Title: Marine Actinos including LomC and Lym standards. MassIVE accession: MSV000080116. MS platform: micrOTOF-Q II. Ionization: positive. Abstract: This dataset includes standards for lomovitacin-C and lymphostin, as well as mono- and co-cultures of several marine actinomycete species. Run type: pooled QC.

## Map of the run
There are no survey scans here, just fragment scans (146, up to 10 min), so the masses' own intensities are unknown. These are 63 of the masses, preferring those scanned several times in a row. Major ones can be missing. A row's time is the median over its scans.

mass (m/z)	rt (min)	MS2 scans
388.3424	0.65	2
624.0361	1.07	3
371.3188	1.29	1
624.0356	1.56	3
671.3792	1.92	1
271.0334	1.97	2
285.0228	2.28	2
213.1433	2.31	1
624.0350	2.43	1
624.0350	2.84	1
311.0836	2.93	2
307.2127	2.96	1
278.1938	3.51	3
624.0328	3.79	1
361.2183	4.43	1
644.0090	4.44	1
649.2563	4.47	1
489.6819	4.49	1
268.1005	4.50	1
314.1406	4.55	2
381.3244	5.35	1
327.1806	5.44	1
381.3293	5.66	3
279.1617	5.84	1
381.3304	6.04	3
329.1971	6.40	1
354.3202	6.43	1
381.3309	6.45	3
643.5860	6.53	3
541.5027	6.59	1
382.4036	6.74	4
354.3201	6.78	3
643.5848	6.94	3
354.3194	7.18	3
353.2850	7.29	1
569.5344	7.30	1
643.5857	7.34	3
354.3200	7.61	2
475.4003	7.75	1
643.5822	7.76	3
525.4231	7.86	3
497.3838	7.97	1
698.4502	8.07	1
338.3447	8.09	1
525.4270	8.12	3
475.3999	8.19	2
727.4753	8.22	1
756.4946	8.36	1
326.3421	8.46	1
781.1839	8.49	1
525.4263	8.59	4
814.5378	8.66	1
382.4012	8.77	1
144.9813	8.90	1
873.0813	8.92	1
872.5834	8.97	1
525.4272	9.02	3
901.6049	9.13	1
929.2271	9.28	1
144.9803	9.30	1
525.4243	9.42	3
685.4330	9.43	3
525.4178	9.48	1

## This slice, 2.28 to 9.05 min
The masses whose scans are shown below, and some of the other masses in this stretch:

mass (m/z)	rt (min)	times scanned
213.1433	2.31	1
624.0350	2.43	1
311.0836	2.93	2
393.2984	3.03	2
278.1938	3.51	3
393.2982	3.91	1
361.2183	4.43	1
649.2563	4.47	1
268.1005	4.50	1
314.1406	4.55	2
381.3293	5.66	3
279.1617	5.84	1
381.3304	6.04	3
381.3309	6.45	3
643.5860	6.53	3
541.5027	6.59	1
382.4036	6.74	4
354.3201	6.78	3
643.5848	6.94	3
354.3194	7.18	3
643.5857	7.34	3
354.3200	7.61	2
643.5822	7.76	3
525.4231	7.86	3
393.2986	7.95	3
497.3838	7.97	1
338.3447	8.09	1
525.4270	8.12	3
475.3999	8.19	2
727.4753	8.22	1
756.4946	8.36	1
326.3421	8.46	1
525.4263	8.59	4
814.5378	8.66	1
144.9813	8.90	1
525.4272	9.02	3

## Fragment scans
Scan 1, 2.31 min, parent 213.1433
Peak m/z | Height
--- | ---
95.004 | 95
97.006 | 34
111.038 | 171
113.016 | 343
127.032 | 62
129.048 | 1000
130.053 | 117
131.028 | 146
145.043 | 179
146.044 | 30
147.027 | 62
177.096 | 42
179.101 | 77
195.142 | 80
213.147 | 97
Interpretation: Ranked ion formulas (unconfirmed): C11H21N2S+ 0.10.

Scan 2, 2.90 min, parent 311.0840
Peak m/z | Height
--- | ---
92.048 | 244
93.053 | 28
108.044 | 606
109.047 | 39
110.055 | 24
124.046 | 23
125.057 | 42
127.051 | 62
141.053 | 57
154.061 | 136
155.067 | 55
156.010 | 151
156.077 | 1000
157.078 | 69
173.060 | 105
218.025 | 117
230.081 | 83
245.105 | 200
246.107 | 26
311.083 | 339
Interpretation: Likely Sulfadimethoxine, COc1cc(NS(=O)(=O)c2ccc(N)cc2)nc(OC)n1 (C12H14N4O4S, [M+H]+). Confidence 0.78. Likely class: Benzene and substituted derivatives.
Ranked candidates for C12H14N4O4S [M+H]+:
  Sulfadimethoxine, COc1cc(NS(=O)(=O)c2ccc(N)cc2)nc(OC)n1 78%
  sulphamoprine, COc1cc(OC)nc(NS(=O)(=O)c2ccc(N)cc2)n1 9%
  Sulfadoxine, COc1ncnc(NS(=O)(=O)c2ccc(N)cc2)c1OC 5%
  none of these 8%
Assigned peaks:
  108.044 C6H6NO+
  125.057 C2H9N2O4+
  127.051 C5H7N2O2+
  154.061 C6H8N3O2+ (piece *Nc1cc(OC)nc(OC)n1)
  156.077 C6H10N3O2+ (piece *Nc1cc(OC)nc(OC)n1)
  245.105 C12H13N4O2+ (loss of H2O2S)
  311.083 C12H15N4O4S+ precursor

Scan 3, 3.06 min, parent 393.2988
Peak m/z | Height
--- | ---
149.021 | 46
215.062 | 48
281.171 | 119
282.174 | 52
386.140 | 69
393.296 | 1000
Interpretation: Best ion formula, uncertain: C22H42NaO4+.

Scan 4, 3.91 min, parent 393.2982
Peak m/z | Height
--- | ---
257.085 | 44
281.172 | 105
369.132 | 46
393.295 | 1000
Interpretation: Best ion formula, uncertain: C22H42NaO4+. Confidence 0.51.
Ranked candidates for C22H42O4 [M+Na]+:
  Dioctyl adipate, CCCCCCCCOC(=O)CCCCC(=O)OCCCCCCCC 31%
  none of these 69%
Assigned peaks:
  281.172 C14H26NaO4+
  393.295 C22H42NaO4+ precursor

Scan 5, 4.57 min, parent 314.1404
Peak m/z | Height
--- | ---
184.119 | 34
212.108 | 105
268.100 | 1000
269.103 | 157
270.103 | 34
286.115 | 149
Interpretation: Likely Coumarin 314, CCOC(=O)c1cc2cc3c4c(c2oc1=O)CCCN4CCC3 (C18H19NO4, [M+H]+). Confidence 0.85. Likely class: Coumarins and derivatives.
Ranked candidates for C18H19NO4 [M+H]+:
  Coumarin 314, CCOC(=O)c1cc2cc3c4c(c2oc1=O)CCCN4CCC3 85%
  none of these 15%
Assigned peaks:
  212.108 C14H14NO+
  268.100 C16H14NO3+ (loss of C2H6O)

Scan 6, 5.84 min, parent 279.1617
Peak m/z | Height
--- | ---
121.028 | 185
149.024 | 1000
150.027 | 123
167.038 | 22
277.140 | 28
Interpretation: Tentatively Dibutyl phthalate, CCCCOC(=O)c1ccccc1C(=O)OCCCC or a related isomer (C16H22O4, [M+H]+). Confidence 0.52. Likely class: Benzene and substituted derivatives.
Assigned peaks:
  121.028 C7H5O2+
  149.024 C8H5O3+

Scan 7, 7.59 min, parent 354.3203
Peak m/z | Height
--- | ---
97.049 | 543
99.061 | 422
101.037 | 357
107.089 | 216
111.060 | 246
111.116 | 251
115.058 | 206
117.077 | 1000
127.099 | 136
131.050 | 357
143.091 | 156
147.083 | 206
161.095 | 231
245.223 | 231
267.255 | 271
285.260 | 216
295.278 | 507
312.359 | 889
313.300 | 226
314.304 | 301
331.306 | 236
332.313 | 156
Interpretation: By mass alone: 111.116 C8H15+, 97.049 C3H5N4+.

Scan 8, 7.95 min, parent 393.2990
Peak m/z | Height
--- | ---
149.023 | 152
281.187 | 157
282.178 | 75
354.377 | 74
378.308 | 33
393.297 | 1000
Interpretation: Best ion formula, uncertain: C22H42NaO4+. A better scan would help confirm this.

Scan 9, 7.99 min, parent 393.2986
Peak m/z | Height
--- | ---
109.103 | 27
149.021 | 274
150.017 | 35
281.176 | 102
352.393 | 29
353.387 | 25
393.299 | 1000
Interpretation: Likely formula C22H42O4 ([M+Na]+, ion C22H42NaO4+). A better scan would help confirm this. Confidence 0.77.
Ranked candidates for C22H42O4 [M+Na]+:
  Dioctyl adipate, CCCCCCCCOC(=O)CCCCC(=O)OCCCCCCCC 16%
  none of these 84%
Assigned peaks:
  109.103 C8H13+
  281.176 C14H26NaO4+
  393.299 C22H42NaO4+ precursor

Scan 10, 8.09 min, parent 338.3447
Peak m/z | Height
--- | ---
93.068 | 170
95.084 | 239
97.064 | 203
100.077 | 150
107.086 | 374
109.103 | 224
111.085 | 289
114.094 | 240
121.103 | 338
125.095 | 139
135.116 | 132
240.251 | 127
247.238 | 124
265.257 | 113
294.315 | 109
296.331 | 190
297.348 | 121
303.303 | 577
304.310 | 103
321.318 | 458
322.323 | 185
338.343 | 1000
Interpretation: A weak lead: FA 22:1 amide, C22H43NO, [M+H]+. Confidence 0.58.
Assigned peaks:
  93.068 C7H9+
  95.084 C7H11+
  97.064 C6H9O+
  100.077 C5H10NO+
  107.086 C8H11+
  109.103 C8H13+
  121.103 C9H13+
  125.095 C8H13O+
  135.116 C10H15+
  294.315 C20H40N+ (loss of C2H4O)
  296.331 C20H42N+ (loss of C2H2O)
  303.303 C22H39+ (loss of H2O + NH3)
  321.318 C22H41O+ (loss of NH3)
  338.343 C22H44NO+ precursor

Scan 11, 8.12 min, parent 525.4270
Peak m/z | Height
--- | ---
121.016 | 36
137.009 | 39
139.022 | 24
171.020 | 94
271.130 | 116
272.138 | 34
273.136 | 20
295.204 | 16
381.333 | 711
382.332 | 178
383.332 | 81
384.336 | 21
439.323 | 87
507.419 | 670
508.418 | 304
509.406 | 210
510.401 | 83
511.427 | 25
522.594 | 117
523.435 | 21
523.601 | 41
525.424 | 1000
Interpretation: Ranked ion formulas (unconfirmed): C30H57N2O5+ 0.44.

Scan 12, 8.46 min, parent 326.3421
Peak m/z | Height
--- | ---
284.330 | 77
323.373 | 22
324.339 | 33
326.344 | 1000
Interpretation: Best ion formula, uncertain: C21H44NO+. Confidence 0.52.
Ranked candidates for C21H43NO [M+H]+:
  N-nonadecylacetamide, CCCCCCCCCCCCCCCCCCCNC(C)=O 22%
  none of these 78%
Assigned peaks:
  284.330 C19H42N+ (loss of C2H2O)

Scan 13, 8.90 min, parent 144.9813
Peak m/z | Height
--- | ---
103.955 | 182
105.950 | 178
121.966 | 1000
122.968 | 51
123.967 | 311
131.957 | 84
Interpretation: Likely inorganic or metal-containing ion. Confidence 0.80.

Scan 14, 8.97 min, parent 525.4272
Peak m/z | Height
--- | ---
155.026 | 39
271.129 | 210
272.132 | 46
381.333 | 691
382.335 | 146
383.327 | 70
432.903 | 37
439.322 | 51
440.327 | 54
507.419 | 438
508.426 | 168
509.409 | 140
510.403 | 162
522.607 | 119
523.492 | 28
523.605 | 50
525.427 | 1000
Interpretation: Ranked ion formulas (unconfirmed): C30H57N2O5+ 0.51. The first would be C30H56N2O5 as [M+H]+. Under C30H57N2O5+: peaks explained: 507.419 C30H55N2O4+, 439.322 C24H43N2O5+, 381.333 C24H45O3+, 271.129 C12H19N2O5+.

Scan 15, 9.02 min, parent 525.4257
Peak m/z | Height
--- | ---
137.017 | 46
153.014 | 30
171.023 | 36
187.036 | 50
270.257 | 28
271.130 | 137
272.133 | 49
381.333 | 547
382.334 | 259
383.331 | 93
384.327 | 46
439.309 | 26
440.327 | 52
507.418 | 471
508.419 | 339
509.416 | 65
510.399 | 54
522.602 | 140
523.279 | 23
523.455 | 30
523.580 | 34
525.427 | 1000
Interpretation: Ranked ion formulas (unconfirmed): C30H57N2O5+ 0.29.

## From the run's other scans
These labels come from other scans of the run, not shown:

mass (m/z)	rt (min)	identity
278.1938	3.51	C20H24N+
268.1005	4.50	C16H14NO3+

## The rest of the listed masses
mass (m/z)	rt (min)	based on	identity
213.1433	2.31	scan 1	not assigned
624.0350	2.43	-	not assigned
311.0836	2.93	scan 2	likely Sulfadimethoxine, C12H14N4O4S [M+H]+, often an added standard
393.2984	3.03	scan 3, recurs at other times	tentatively C22H42NaO4+ (perhaps background, or a peak's tail)
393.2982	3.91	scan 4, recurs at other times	tentatively C22H42NaO4+ (perhaps background, or a peak's tail)
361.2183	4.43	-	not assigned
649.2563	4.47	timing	probably [2M+Na]+ of the molecule that gives 314.1406 (likely Coumarin 314), usually a lab contaminant
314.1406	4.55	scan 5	likely Coumarin 314, C18H19NO4 [M+H]+, usually a lab contaminant
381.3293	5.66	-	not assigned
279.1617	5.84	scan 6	tentatively Dibutyl phthalate or an isomer, C16H22O4 [M+H]+, usually a lab contaminant
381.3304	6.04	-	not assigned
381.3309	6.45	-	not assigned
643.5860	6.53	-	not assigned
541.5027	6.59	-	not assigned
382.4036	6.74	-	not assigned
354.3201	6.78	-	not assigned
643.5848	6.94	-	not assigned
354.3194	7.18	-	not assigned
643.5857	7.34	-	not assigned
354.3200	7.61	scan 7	not assigned
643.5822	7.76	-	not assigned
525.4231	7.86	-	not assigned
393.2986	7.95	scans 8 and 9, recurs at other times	probably C22H42O4 [M+Na]+ (perhaps background, or a peak's tail)
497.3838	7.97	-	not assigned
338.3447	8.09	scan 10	tentatively FA 22:1 amide, C22H43NO [M+H]+, usually a lab contaminant
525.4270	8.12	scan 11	not assigned
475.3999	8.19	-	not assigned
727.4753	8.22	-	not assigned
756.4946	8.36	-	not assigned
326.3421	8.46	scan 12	tentatively C21H44NO+
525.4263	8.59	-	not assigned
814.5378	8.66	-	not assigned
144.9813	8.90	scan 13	probably an inorganic or metal-containing ion
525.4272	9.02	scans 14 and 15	not assigned

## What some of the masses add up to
- At 4.55 min, 2 masses probably come from one molecule, likely Coumarin 314 (C18H19NO4), usually a lab contaminant: 314.1406 [M+H]+ and 649.2563 [2M+Na]+.